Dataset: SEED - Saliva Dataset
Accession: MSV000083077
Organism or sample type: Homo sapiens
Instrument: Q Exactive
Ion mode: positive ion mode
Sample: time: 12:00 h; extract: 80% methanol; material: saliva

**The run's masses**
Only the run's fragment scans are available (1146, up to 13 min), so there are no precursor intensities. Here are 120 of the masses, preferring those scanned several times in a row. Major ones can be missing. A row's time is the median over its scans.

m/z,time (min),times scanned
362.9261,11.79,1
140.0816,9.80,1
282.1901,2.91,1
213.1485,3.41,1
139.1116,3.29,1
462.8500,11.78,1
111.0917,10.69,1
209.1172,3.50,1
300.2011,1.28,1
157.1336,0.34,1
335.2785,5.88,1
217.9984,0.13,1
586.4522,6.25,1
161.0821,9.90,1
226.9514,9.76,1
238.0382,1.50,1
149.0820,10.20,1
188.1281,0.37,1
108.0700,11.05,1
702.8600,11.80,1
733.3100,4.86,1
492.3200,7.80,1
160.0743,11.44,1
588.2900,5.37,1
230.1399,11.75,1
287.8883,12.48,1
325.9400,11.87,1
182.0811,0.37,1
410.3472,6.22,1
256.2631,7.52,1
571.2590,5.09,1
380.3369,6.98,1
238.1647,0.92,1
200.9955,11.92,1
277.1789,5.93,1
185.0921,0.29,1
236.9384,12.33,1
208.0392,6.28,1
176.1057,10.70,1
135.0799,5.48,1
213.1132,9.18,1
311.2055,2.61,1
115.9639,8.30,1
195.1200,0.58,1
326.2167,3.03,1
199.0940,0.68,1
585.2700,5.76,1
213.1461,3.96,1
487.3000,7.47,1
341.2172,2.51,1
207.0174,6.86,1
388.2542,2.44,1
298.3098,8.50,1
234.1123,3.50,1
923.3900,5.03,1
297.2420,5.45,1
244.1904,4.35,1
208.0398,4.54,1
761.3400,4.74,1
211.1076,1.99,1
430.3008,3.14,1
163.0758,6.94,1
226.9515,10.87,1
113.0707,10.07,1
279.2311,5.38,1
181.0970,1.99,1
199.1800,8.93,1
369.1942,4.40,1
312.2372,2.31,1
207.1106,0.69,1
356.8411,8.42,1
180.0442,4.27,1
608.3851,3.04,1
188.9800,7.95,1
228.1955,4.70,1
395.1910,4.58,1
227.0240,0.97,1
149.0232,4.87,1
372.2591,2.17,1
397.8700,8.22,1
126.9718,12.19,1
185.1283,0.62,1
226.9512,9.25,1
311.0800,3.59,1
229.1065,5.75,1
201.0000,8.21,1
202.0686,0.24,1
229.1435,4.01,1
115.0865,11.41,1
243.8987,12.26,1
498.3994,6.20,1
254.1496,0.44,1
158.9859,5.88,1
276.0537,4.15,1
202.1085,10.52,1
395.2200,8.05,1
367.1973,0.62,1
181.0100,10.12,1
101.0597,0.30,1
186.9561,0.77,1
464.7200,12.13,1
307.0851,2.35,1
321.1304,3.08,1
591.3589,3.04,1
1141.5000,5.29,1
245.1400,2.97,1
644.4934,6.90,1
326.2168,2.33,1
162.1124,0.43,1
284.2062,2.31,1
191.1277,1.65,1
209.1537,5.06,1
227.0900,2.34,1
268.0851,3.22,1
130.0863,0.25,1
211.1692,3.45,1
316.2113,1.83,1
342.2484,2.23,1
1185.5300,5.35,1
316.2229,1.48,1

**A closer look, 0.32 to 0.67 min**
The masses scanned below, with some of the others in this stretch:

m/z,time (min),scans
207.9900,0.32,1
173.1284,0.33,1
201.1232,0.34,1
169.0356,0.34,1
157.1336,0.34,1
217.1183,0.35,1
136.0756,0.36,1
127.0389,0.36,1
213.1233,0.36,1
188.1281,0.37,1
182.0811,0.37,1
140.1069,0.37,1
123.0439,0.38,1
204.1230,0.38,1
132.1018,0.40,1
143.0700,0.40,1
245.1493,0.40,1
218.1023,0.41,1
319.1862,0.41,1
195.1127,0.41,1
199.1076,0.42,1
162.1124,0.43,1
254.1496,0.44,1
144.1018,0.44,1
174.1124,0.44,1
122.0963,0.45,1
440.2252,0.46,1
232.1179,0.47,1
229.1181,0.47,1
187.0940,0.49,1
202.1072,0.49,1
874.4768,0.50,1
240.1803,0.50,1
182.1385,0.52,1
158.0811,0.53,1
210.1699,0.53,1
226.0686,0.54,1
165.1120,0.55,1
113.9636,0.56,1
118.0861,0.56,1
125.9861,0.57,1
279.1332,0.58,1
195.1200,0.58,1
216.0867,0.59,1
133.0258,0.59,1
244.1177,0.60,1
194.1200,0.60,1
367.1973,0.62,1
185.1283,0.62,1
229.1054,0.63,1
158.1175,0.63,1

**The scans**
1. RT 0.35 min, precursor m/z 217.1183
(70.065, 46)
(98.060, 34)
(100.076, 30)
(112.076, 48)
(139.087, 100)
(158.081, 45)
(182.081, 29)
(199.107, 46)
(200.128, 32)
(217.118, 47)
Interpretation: Likely 2,5-Bis(acetylamino)pentanoic acid, CC(=O)NCCCC(NC(C)=O)C(=O)O (C9H16N2O4, [M+H]+). Estimated probability 0.78.
Peak formulas, by exact mass:
  217.118: precursor
  199.107: C9H15N2O3+ (loss of H2O)
  182.081: C9H12NO3+ (loss of H2O + NH3)
  158.081: C7H12NO3+ (loss of C2H5NO)
  139.087: C7H11N2O+ (loss of C2H6O3)
  112.076: C6H10NO+ (loss of C3H7NO3)
  100.076: C5H10NO+ from *CCCNC(C)=O
  98.060: C5H8NO+ (loss of C4H9NO3)
  70.065: C4H8N+ (loss of C5H9NO4)
Candidates for C9H16N2O4 [M+H]+, with the chance of each:
  0.78 2,5-Bis(acetylamino)pentanoic acid, CC(=O)NCCCC(NC(C)=O)C(=O)O
  0.22 none of these

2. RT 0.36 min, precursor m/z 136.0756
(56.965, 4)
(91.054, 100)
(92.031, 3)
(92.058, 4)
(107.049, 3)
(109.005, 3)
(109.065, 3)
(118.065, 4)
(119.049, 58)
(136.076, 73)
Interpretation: The ion is C8H10NO+. May be an in-source fragment. Estimated probability 1.00.
Peak formulas, by exact mass:
  136.076: precursor
  119.049: C8H7O+ (loss of NH3)
  118.065: C8H8N+ (loss of H2O)
  91.054: C7H7+ (loss of CH3NO)

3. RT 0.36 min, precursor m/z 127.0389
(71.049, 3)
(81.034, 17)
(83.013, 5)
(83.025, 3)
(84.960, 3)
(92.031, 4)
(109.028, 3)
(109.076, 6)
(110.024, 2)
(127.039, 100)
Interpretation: The ion is C6H7O3+. Estimated probability 1.00. Likely class: Pyrans.
Peak formulas, by exact mass:
  127.039: precursor
  109.028: C6H5O2+ (loss of H2O)
  83.013: C4H3O2+ (loss of C2H4O)
  81.034: C5H5O+ (loss of CH2O2)
  71.049: C4H7O+ (loss of C2O2)

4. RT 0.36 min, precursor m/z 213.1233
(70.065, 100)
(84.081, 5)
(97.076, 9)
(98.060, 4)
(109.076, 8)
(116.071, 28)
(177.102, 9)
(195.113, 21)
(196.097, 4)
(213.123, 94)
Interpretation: C10H17N2O3+; most likely C10H16N2O3 as [M+H]+. No structure assigned. Estimated probability 0.92. Likely class: Carboxylic acids and derivatives.
Peak formulas, by exact mass:
  213.123: precursor
  196.097: C10H14NO3+ (loss of NH3)
  195.113: C10H15N2O2+ (loss of H2O)
  177.102: C10H13N2O+ (loss of 2 H2O)
  116.071: C5H10NO2+ (loss of C5H7NO)
  109.076: C6H9N2+ (loss of C4H8O3)
  98.060: C5H8NO+ (loss of C5H9NO2)
  97.076: C5H9N2+ (loss of C5H8O3)
  84.081: C5H10N+ (loss of C5H7NO3)
  70.065: C4H8N+ (loss of C6H9NO3)
Candidates for C10H16N2O3 [M+H]+, with the chance of each:
  0.16 Pro-Pro, O=C(O)C1CCCN1C(=O)C1CCCN1
  0.84 none of these

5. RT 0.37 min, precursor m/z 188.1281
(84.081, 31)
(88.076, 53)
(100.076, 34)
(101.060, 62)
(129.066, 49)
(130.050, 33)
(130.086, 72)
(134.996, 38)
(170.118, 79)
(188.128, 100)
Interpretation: C9H18NO3+; most likely C9H17NO3 as [M+H]+. No structure assigned. Estimated probability 0.85.
Peak formulas, by exact mass:
  188.128: precursor
  170.118: C9H16NO2+ (loss of H2O)
  130.086: C6H12NO2+ (loss of C3H6O)
  130.050: C5H8NO3+ (loss of C4H10)
  101.060: C5H9O2+ (loss of C4H9NO)
  100.076: C5H10NO+ (loss of C4H8O2)
  88.076: C4H10NO+ (loss of C5H8O2)
  84.081: C5H10N+ (loss of C4H8O3)

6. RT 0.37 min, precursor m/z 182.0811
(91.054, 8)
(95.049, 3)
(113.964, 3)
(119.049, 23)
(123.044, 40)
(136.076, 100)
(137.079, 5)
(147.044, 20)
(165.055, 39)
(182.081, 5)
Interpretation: [M+H]+, C9H11NO3, NC(Cc1ccc(O)cc1)C(=O)O, Tyrosine [level 2] A positional isomer or stereoisomer could give the same spectrum.
Peak formulas, by exact mass:
  182.081: precursor
  165.055: C9H9O3+ (loss of NH3)
  147.044: C9H7O2+ (loss of H2O + NH3)
  136.076: C8H10NO+ (loss of CH2O2)
  123.044: C7H7O2+ (loss of C2H5NO)
  119.049: C8H7O+ (loss of CH5NO2)
  95.049: C6H7O+ (loss of C3H5NO2)
  91.054: C7H7+ (loss of C2H5NO3)

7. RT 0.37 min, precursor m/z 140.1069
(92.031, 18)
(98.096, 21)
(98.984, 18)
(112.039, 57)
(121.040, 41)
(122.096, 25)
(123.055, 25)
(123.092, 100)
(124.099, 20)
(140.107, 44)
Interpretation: The ion is C8H14NO+. Some main peaks are unassigned, so the spectrum may be mixed.

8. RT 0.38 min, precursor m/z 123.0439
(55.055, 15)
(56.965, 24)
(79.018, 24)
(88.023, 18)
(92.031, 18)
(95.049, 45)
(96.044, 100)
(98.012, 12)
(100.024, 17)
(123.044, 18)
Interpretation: Best ion formula, uncertain: C7H7O2+. May be an in-source fragment.

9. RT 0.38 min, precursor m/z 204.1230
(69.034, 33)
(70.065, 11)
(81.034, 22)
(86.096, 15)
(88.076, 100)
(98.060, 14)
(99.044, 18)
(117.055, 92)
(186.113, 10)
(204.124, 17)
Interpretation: The ion is C9H18NO4+. Estimated probability 1.00.
Peak formulas, by exact mass:
  204.124: precursor
  186.113: C9H16NO3+ (loss of H2O)
  117.055: C5H9O3+ (loss of C4H9NO)
  99.044: C5H7O2+ (loss of C4H11NO2)
  98.060: C5H8NO+ (loss of C4H10O3)
  88.076: C4H10NO+ (loss of C5H8O3)
  86.096: C5H12N+ (loss of C4H6O4)
  81.034: C5H5O+
  70.065: C4H8N+ (loss of C5H10O4)
  69.034: C4H5O+ (loss of C5H13NO3)

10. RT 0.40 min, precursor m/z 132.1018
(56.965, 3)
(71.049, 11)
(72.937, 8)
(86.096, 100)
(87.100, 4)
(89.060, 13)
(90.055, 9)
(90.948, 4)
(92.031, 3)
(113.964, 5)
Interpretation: C6H14NO2+; most likely C6H13NO2 as [M+H]+. No structure assigned. Estimated probability 0.95. Likely class: Carboxylic acids and derivatives.
Peak formulas, by exact mass:
  90.055: C3H8NO2+ (loss of C3H6)
  89.060: C4H9O2+ (loss of C2H5N)
  86.096: C5H12N+ (loss of CH2O2)
  71.049: C4H7O+ (loss of C2H7NO)
Candidates for C6H13NO2 [M+H]+, with the chance of each:
  0.48 Leucine, CC(C)CC(N)C(=O)O
  0.04 2-(propylamino)propanoic acid, CCCNC(C)C(=O)O
  0.04 2-(propan-2-ylamino)propanoic acid, CC(C)NC(C)C(=O)O
  0.44 none of these

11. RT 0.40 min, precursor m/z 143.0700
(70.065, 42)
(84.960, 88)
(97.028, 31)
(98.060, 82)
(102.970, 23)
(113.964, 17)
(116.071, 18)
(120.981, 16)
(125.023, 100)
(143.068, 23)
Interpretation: Mass differences fit C2H6O to 97.028. Low-mass fragments fit 98.060 C5H8NO+, 97.028 C5H5O2+, 70.065 C4H8N+.

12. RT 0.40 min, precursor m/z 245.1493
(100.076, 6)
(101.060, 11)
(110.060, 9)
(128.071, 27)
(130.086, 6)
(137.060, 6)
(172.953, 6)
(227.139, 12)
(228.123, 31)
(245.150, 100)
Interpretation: The ion is C11H21N2O4+. Estimated probability 0.99.
Peak formulas, by exact mass:
  245.150: precursor
  228.123: C11H18NO4+ (loss of NH3)
  227.139: C11H19N2O3+ (loss of H2O)
  137.060: C8H9O2+
  130.086: C6H12NO2+ (loss of C5H9NO2)
  128.071: C6H10NO2+ (loss of C5H11NO2)
  110.060: C6H8NO+ (loss of C5H13NO3)
  101.060: C5H9O2+ (loss of C6H12N2O2)
  100.076: C5H10NO+ (loss of C6H11NO3)

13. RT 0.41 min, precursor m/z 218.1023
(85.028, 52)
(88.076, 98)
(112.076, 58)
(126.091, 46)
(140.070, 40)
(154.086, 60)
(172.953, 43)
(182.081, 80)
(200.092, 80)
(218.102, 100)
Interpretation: C9H16NO5+; most likely C9H15NO5 as [M+H]+. No structure assigned. Estimated probability 0.72.
Peak formulas, by exact mass:
  218.102: precursor
  200.092: C9H14NO4+ (loss of H2O)
  182.081: C9H12NO3+ (loss of 2 H2O)
  154.086: C8H12NO2+ (loss of CH2O2 + H2O)
  140.070: C7H10NO2+ (loss of C2H6O3)
  126.091: C7H12NO+ (loss of C2H4O4)
  112.076: C6H10NO+ (loss of C3H6O4)
  88.076: C4H10NO+ (loss of C5H6O4)
  85.028: C4H5O2+ (loss of C5H11NO3)

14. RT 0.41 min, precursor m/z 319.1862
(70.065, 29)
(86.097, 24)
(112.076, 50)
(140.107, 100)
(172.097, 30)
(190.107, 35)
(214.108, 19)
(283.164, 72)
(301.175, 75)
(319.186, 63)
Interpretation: Best ion formula, uncertain: C14H27N2O6+. Estimated probability 0.79.
Peak formulas, by exact mass:
  319.186: precursor
  301.175: C14H25N2O5+ (loss of H2O)
  283.164: C14H23N2O4+ (loss of 2 H2O)
  214.108: C10H16NO4+ (loss of C4H11NO2)
  190.107: C8H16NO4+ (loss of C6H11NO2)
  172.097: C8H14NO3+ (loss of C6H13NO3)
  140.107: C8H14NO+ (loss of C6H13NO5)
  112.076: C6H10NO+
  86.097: C5H12N+
  70.065: C4H8N+

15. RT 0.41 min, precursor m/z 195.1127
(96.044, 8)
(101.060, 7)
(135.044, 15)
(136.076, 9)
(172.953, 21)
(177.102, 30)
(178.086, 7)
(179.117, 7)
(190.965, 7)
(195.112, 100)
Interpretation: C10H15N2O2+; most likely C10H14N2O2 as [M+H]+. No structure assigned. Estimated probability 0.72.
Peak formulas, by exact mass:
  195.112: precursor
  178.086: C10H12NO2+ (loss of NH3)
  177.102: C10H13N2O+ (loss of H2O)
  136.076: C8H10NO+ (loss of C2H5NO)
  135.044: C8H7O2+ (loss of C2H8N2)
  101.060: C5H9O2+ (loss of C5H6N2)
  96.044: C5H6NO+ (loss of C5H9NO)
Candidates, with the chance of each:
  0.08 MDAI, NC1Cc2cc3c(cc2C1)OCO3 as [M+NH4]+
  0.04 Laccarin, CC(O)=C1C(O)=NC2C1=NCCC2C as [M+H]+
  0.88 none of these

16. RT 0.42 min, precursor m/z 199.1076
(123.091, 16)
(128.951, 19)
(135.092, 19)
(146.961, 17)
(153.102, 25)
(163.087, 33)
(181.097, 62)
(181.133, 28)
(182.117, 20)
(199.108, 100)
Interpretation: Appears at about the same time as scan 6, and together they fit one molecule, C9H11NO3, as [M+H]+ there and [M+NH4]+ here. The ion is then C9H15N2O3+.
Peak formulas, by exact mass:
  199.108: precursor
  181.097: C9H13N2O2+ (loss of H2O)
  163.087: C9H11N2O+ (loss of 2 H2O)
  153.102: C8H13N2O+ (loss of CH2O2)
  135.092: C8H11N2+ (loss of CH2O2 + H2O)
  123.091: C7H11N2+ (loss of C2H4O3)

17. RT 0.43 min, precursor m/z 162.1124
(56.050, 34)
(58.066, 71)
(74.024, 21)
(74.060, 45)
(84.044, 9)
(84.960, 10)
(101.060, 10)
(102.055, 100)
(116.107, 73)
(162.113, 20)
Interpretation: The ion is C7H16NO3+. Estimated probability 1.00.
Peak formulas, by exact mass:
  162.113: precursor
  116.107: C6H14NO+ (loss of CH2O2)
  102.055: C4H8NO2+ (loss of C3H8O)
  101.060: C5H9O2+ (loss of C2H7NO)
  84.044: C4H6NO+
  74.060: C3H8NO+ (loss of C4H8O2)
  74.024: C2H4NO2+ (loss of C5H12O)
  58.066: C3H8N+ (loss of C4H8O3)
  56.050: C3H6N+ (loss of C4H10O3)

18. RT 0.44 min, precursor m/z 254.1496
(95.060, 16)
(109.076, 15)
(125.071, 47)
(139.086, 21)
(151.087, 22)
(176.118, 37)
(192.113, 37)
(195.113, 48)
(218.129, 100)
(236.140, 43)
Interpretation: C12H20N3O3+; most likely C12H19N3O3 as [M+H]+. No structure assigned. Estimated probability 0.84.
Peak formulas, by exact mass:
  236.140: C12H18N3O2+ (loss of H2O)
  218.129: C12H16N3O+ (loss of 2 H2O)
  195.113: C10H15N2O2+ (loss of C2H5NO)
  192.113: C10H14N3O+ (loss of C2H6O2)
  176.118: C10H14N3+ (loss of C2H6O3)
  151.087: C8H11N2O+ (loss of C4H9NO2)
  139.086: C7H11N2O+ (loss of C5H9NO2)
  125.071: C6H9N2O+ (loss of C6H11NO2)
  109.076: C6H9N2+ (loss of C6H11NO3)
  95.060: C5H7N2+ (loss of C7H13NO3)

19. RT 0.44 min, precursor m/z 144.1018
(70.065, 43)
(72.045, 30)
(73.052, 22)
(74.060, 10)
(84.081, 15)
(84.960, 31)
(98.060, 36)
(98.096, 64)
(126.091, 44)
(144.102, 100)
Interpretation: The ion is C7H14NO2+. Estimated probability 0.99.
Peak formulas, by exact mass:
  144.102: precursor
  126.091: C7H12NO+ (loss of H2O)
  98.096: C6H12N+ (loss of CH2O2)
  98.060: C5H8NO+ (loss of C2H6O)
  84.081: C5H10N+ (loss of C2H4O2)
  74.060: C3H8NO+ (loss of C4H6O)
  72.045: C3H6NO+ (loss of C4H8O)
  70.065: C4H8N+ (loss of C3H6O2)

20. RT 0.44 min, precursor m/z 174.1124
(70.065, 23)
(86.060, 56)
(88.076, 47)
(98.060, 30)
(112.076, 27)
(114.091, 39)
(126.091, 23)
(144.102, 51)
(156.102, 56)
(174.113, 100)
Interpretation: The ion is C8H16NO3+. Estimated probability 1.00.
Peak formulas, by exact mass:
  174.113: precursor
  156.102: C8H14NO2+ (loss of H2O)
  144.102: C7H14NO2+ (loss of CH2O)
  126.091: C7H12NO+ (loss of CH4O2)
  114.091: C6H12NO+ (loss of C2H4O2)
  112.076: C6H10NO+ (loss of C2H6O2)
  98.060: C5H8NO+ (loss of C3H8O2)
  88.076: C4H10NO+ (loss of C4H6O2)
  86.060: C4H8NO+ (loss of C4H8O2)
  70.065: C4H8N+ (loss of C4H8O3)

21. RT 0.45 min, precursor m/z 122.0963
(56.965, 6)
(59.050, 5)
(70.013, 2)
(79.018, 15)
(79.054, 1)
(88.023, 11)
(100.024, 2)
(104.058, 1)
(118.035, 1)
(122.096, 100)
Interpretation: Best ion formula, uncertain: C8H12N+. This scan alone may not settle the call.

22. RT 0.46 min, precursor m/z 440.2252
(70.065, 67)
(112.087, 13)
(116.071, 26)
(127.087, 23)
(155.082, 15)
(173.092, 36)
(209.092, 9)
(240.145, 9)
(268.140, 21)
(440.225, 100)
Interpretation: C18H30N7O6+; most likely C18H29N7O6 as [M+H]+. No structure assigned. Estimated probability 0.98.
Peak formulas, by exact mass:
  440.225: precursor
  268.140: C11H18N5O3+ (loss of C7H12N2O3)
  240.145: C10H18N5O2+
  209.092: C10H13N2O3+
  173.092: C7H13N2O3+
  155.082: C7H11N2O2+
  127.087: C6H11N2O+
  116.071: C5H10NO2+
  112.087: C5H10N3+
  70.065: C4H8N+
Candidates for C18H29N7O6 [M+H]+, with the chance of each:
  0.21 N=C(N)NCCCC(NC(=O)C1CCC(=O)N1)C(=O)NCC(=O)N1CCCC1C(=O)O (in silico)
  0.79 none of these

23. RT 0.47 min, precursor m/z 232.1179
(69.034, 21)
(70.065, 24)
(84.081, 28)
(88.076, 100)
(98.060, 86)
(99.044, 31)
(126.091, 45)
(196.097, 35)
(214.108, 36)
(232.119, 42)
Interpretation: The ion is C10H18NO5+. Estimated probability 0.97.
Peak formulas, by exact mass:
  232.119: precursor
  214.108: C10H16NO4+ (loss of H2O)
  196.097: C10H14NO3+ (loss of 2 H2O)
  126.091: C7H12NO+ (loss of C3H6O4)
  99.044: C5H7O2+ (loss of C5H11NO3)
  98.060: C5H8NO+ (loss of C5H10O4)
  88.076: C4H10NO+ (loss of C6H8O4)
  84.081: C5H10N+ (loss of C5H8O5)
  70.065: C4H8N+ (loss of C6H10O5)
  69.034: C4H5O+ (loss of C6H13NO4)

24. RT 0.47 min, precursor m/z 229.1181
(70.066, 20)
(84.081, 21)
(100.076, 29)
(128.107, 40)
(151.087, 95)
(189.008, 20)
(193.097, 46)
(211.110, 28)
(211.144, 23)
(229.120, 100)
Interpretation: C10H17N2O4+; most likely C10H16N2O4 as [M+H]+. No structure assigned. Estimated probability 0.88.
Peak formulas, by exact mass:
  229.120: precursor
  193.097: C10H13N2O2+ (loss of 2 H2O)
  151.087: C8H11N2O+ (loss of C2H6O3)
  128.107: C7H14NO+ (loss of C3H3NO3)
  100.076: C5H10NO+ (loss of C5H7NO3)
  84.081: C5H10N+ (loss of C5H7NO4)
  70.066: C4H8N+ (loss of C6H9NO4)
Candidates for C10H16N2O4 [M+H]+, with the chance of each:
  0.21 1-(5,6-dimethylpyrazin-2-yl)butane-1,2,3,4-tetrol, Cc1ncc(C(O)C(O)C(O)CO)nc1C
  0.06 1-(5-ethylpyrazin-2-yl)butane-1,2,3,4-tetrol, CCc1cnc(C(O)C(O)C(O)CO)cn1
  0.73 none of these

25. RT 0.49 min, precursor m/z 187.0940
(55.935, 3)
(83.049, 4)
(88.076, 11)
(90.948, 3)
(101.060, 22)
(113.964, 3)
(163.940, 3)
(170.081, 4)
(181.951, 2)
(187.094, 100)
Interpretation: The ion is C7H16NaO4+. Another ion of the same compound would help confirm this.

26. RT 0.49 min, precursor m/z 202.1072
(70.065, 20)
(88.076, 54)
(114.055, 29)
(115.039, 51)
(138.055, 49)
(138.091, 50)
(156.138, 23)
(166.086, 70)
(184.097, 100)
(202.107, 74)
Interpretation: The ion is C9H16NO4+. Estimated probability 1.00.
Peak formulas, by exact mass:
  202.107: precursor
  184.097: C9H14NO3+ (loss of H2O)
  166.086: C9H12NO2+ (loss of 2 H2O)
  138.091: C8H12NO+ (loss of CH2O2 + H2O)
  138.055: C7H8NO2+
  115.039: C5H7O3+ (loss of C4H9NO)
  114.055: C5H8NO2+ (loss of C4H8O2)
  88.076: C4H10NO+ (loss of C5H6O3)
  70.065: C4H8N+ (loss of C5H8O4)

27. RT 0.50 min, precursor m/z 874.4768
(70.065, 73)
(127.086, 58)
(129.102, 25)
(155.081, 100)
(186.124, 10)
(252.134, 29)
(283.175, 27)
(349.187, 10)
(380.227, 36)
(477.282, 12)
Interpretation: C40H64N11O11+; most likely C40H63N11O11 as [M+H]+. No structure assigned. Estimated probability 0.86.
Peak formulas, by exact mass:
  380.227: C17H34NO8+
  252.134: C12H18N3O3+
  186.124: C8H16N3O2+
  155.081: C7H11N2O2+
  129.102: C6H13N2O+
  127.086: C6H11N2O+
  70.065: C4H8N+
Candidates for C40H63N11O11 [M+H]+, with the chance of each:
  0.14 NCCCCC(NC(=O)CNC(=O)C1CCCN1C(=O)C1CCCN1C(=O)C1CCCN1C(=O)C1CCCN1C(=O)CN)C(=O)N1CCCC1C(=O)NC(CCC(N)=O)C(=O)O (in silico)
  0.86 none of these

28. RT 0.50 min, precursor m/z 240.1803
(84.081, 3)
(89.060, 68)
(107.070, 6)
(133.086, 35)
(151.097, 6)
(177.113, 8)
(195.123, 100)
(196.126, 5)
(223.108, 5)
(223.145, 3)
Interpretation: Likely 3,6,9,12-Tetraoxatetradecan-1-ol, CCOCCOCCOCCOCCO (C10H22O5, [M+NH4]+). Estimated probability 0.72. Likely class: Organooxygen compounds.
Peak formulas, by exact mass:
  195.123: C8H19O5+ (loss of C2H7N)
  177.113: C8H17O4+
  151.097: C6H15O4+ from *OCCOCCOCCO
  107.070: C4H11O3+ from *OCCOCCO
  89.060: C4H9O2+
Candidates for C10H22O5 [M+NH4]+, with the chance of each:
  0.72 3,6,9,12-Tetraoxatetradecan-1-ol, CCOCCOCCOCCOCCO
  0.28 none of these

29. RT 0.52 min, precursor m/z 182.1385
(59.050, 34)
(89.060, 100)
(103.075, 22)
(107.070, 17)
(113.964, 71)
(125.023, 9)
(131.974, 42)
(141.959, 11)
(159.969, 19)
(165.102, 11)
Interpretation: C7H20NO4+; most likely C7H16O4 as [M+NH4]+. No structure assigned. Estimated probability 0.99.
Peak formulas, by exact mass:
  107.070: C4H11O3+ (loss of C3H9NO)
  103.075: C5H11O2+
  89.060: C4H9O2+
  59.050: C3H7O+
Candidates for C7H16O4 [M+NH4]+, with the chance of each:
  0.28 Triethylene glycol monomethyl ether, COCCOCCOCCO
  0.13 1-[2-(2-hydroxyethoxy)ethoxy]propan-2-ol, CC(O)COCCOCCO
  0.07 3-[2-(2-hydroxyethoxy)ethoxy]propan-1-ol, OCCCOCCOCCO
  0.03 2-[2-(2-hydroxyethoxy)ethoxy]propan-1-ol, CC(CO)OCCOCCO (in silico)
  0.49 none of these

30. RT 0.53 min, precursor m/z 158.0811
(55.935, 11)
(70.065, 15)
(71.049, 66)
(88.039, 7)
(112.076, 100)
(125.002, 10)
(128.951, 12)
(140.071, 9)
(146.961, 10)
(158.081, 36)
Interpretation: C7H12NO3+; most likely C7H11NO3 as [M+H]+. No structure assigned. Estimated probability 0.85.
Peak formulas, by exact mass:
  158.081: precursor
  140.071: C7H10NO2+ (loss of H2O)
  112.076: C6H10NO+ (loss of CH2O2)
  88.039: C3H6NO2+ (loss of C4H6O)
  71.049: C4H7O+ (loss of C3H5NO2)
  70.065: C4H8N+ (loss of C3H4O3)

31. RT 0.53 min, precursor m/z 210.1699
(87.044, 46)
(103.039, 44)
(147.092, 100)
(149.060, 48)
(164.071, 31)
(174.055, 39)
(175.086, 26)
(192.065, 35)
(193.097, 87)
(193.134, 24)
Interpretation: Best ion formula, uncertain: C9H24NO4+. The call may need more than this one scan. Some main peaks are unassigned, so the spectrum may be mixed.

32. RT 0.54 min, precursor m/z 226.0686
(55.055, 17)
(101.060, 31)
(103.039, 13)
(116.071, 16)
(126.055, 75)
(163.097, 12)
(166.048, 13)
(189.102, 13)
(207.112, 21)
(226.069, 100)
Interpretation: The ion is C8H13NNaO5+. Another ion of the same compound would help confirm this. Estimated probability 0.93.
Peak formulas, by exact mass:
  226.069: precursor
  166.048: C6H9NNaO3+ (loss of C2H4O2)
  126.055: C6H8NO2+ (loss of C2H5NaO3)
  116.071: C5H10NO2+ (loss of C3H3NaO3)
  103.039: C4H7O3+ (loss of C4H6NNaO2)
  101.060: C5H9O2+ (loss of C3H4NNaO3)
  55.055: C4H7+ (loss of C4H6NNaO5)

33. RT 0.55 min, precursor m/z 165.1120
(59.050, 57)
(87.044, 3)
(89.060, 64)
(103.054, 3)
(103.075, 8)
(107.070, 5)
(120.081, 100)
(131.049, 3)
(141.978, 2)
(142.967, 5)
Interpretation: Low-mass fragments fit 120.081 C8H10N+, 107.070 C4H11O3+, 103.075 C5H11O2+, 89.060 C4H9O2+, 59.050 C3H7O+.

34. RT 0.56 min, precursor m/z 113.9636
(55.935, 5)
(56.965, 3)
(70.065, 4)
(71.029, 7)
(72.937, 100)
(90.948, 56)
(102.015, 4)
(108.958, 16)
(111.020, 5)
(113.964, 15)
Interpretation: Reads as iron adduct ion (FeC2H4NO+). Estimated probability 0.97.

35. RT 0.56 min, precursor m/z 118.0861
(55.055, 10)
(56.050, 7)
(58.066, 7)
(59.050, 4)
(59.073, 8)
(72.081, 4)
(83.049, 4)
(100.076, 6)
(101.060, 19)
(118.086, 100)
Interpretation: [M+H]+ of C5H11NO2. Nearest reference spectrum 5-aminopentanoate, NCCCCC(=O)O; the fit is partial, so an isomer is as likely. Alternative with the same formula: 3-Amino-2,2-dimethylpropanoic acid (CC(C)(CN)C(=O)O).
Peak formulas, by exact mass:
  118.086: precursor
  101.060: C5H9O2+ (loss of NH3)
  100.076: C5H10NO+ (loss of H2O)
  83.049: C5H7O+ (loss of H2O + NH3)
  72.081: C4H10N+ (loss of CH2O2)
  59.050: C3H7O+ (loss of C2H5NO)
  58.066: C3H8N+ (loss of C2H4O2)
  56.050: C3H6N+ (loss of C2H6O2)
  55.055: C4H7+ (loss of CH5NO2)

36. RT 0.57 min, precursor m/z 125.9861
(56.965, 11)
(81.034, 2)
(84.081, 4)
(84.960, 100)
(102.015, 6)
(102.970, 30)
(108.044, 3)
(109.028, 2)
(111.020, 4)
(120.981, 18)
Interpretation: Reads as calcium adduct ion (CaC3H4NO2+). Estimated probability 0.65.

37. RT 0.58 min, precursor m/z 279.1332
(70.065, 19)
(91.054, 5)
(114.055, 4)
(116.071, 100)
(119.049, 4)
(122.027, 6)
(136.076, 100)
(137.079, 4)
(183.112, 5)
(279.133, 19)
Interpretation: C14H18N2O4, seen as [M+H]+. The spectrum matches tyrosyl-proline, NC(Cc1ccc(O)cc1)C(=O)N1CCCC1C(=O)O (MSI level 2).
Peak formulas, by exact mass:
  279.133: precursor
  136.076: C8H10NO+ tyrosine immonium
  119.049: C8H7O+ (loss of C6H12N2O3)
  116.071: C5H10NO2+ from *N1CCCC1C(=O)O
  114.055: C5H8NO2+ from *N1CCCC1C(=O)O
  91.054: C7H7+ benzyl/tropylium
  70.065: C4H8N+ pyrrolinium (proline/pyrrolidine immonium)

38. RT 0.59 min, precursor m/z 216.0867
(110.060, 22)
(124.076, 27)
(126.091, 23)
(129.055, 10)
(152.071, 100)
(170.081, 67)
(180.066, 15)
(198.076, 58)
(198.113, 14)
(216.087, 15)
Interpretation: C9H14NO5+; most likely C9H13NO5 as [M+H]+. No structure assigned. Estimated probability 0.79.
Peak formulas, by exact mass:
  216.087: precursor
  198.076: C9H12NO4+ (loss of H2O)
  180.066: C9H10NO3+ (loss of 2 H2O)
  170.081: C8H12NO3+ (loss of CH2O2)
  152.071: C8H10NO2+ (loss of CH2O2 + H2O)
  129.055: C6H9O3+ (loss of C3H5NO2)
  126.091: C7H12NO+ (loss of C2H2O4)
  124.076: C7H10NO+ (loss of C2H4O4)
  110.060: C6H8NO+ (loss of C3H6O4)

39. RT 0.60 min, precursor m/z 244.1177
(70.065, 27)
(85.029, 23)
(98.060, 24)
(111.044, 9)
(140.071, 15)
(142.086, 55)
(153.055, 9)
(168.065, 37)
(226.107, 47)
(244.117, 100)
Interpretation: The ion is C11H18NO5+. Estimated probability 0.99.
Peak formulas, by exact mass:
  244.117: precursor
  226.107: C11H16NO4+ (loss of H2O)
  168.065: C8H10NO3+ (loss of C3H8O2)
  153.055: C8H9O3+ (loss of C3H9NO2)
  142.086: C7H12NO2+ (loss of C4H6O3)
  140.071: C7H10NO2+ (loss of C4H8O3)
  111.044: C6H7O2+ (loss of C5H11NO3)
  98.060: C5H8NO+ (loss of C6H10O4)
  85.029: C4H5O2+ (loss of C7H13NO3)
  70.065: C4H8N+ (loss of C7H10O5)

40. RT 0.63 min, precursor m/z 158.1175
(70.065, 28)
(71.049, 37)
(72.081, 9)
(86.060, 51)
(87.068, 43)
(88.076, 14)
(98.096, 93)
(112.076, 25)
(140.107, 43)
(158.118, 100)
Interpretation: C8H16NO2+; most likely C8H15NO2 as [M+H]+. No structure assigned. Estimated probability 0.76.
Peak formulas, by exact mass:
  158.118: precursor
  140.107: C8H14NO+ (loss of H2O)
  112.076: C6H10NO+ (loss of C2H6O)
  98.096: C6H12N+ (loss of C2H4O2)
  88.076: C4H10NO+ (loss of C4H6O)
  86.060: C4H8NO+ (loss of C4H8O)
  72.081: C4H10N+ (loss of C4H6O2)
  71.049: C4H7O+ (loss of C4H9NO)
  70.065: C4H8N+ (loss of C4H8O2)

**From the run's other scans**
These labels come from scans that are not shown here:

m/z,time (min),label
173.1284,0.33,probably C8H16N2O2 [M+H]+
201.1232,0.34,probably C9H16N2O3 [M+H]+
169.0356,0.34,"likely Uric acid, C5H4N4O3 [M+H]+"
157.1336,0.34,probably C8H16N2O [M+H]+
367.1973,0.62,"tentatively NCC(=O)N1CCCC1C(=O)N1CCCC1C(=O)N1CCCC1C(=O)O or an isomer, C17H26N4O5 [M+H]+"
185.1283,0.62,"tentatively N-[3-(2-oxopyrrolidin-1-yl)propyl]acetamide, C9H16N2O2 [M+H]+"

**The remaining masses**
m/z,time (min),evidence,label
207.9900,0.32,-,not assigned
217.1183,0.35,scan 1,"likely 2,5-Bis(acetylamino)pentanoic acid, C9H16N2O4 [M+H]+"
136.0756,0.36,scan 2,C8H10NO+
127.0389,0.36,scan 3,C6H7O3+
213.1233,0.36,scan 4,probably C10H16N2O3 [M+H]+
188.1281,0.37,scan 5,probably C9H17NO3 [M+H]+
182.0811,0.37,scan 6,"putatively Tyrosine, C9H11NO3 [M+H]+"
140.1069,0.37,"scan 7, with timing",probably [M+H-NH3]+ of the molecule that gives 157.1336 (C8H16N2O)
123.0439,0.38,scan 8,tentatively C7H7O2+
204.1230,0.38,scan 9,C9H18NO4+
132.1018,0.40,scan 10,probably C6H13NO2 [M+H]+
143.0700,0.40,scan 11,not assigned
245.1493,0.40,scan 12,C11H21N2O4+
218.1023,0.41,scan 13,probably C9H15NO5 [M+H]+
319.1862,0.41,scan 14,tentatively C14H27N2O6+
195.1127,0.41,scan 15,probably C10H14N2O2 [M+H]+
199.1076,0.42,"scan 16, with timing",probably [M+NH4]+ of the molecule that gives 182.0811 (putatively Tyrosine)
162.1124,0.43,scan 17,C7H16NO3+
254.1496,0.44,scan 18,probably C12H19N3O3 [M+H]+
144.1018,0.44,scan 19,C7H14NO2+
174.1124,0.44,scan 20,C8H16NO3+
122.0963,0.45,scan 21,tentatively C8H12N+
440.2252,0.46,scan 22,probably C18H29N7O6 [M+H]+
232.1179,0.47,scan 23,C10H18NO5+
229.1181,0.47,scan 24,probably C10H16N2O4 [M+H]+
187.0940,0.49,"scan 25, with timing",probably [M+Na]+ of the molecule that gives 182.1385 (C7H16O4)
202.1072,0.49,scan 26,C9H16NO4+
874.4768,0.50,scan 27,probably C40H63N11O11 [M+H]+
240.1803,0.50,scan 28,"likely 3,6,9,12-Tetraoxatetradecan-1-ol, C10H22O5 [M+NH4]+, usually a lab contaminant"
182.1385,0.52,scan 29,probably C7H16O4 [M+NH4]+
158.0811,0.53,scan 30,probably C7H11NO3 [M+H]+
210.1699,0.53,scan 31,tentatively C9H24NO4+ (the spectrum may be mixed)
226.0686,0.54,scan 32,probably C8H13NNaO5+
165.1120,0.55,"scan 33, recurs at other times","not assigned (perhaps background, or a peak's tail)"
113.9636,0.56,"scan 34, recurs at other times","probably an iron adduct ion (perhaps background, or a peak's tail)"
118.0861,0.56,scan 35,"tentatively 5-aminopentanoate or an isomer, C5H11NO2 [M+H]+"
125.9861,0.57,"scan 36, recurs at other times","probably a calcium adduct ion (perhaps background, or a peak's tail)"
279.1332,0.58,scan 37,"putatively tyrosyl-proline, C14H18N2O4 [M+H]+"
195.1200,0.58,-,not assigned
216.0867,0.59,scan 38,probably C9H13NO5 [M+H]+
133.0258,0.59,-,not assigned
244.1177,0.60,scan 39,C11H18NO5+
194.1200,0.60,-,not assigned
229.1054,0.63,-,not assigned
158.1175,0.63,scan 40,probably C8H15NO2 [M+H]+

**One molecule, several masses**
- At 0.34 min, 2 masses probably come from one molecule, C8H16N2O: 157.1336 [M+H]+ and 140.1069 [M+H-NH3]+.
- At 0.37 min, 2 masses probably come from one molecule, putatively Tyrosine (C9H11NO3): 182.0811 [M+H]+ and 199.1076 [M+NH4]+.
- At 0.52 min, 2 masses probably come from one molecule, C7H16O4: 182.1385 [M+NH4]+ and 187.0940 [M+Na]+.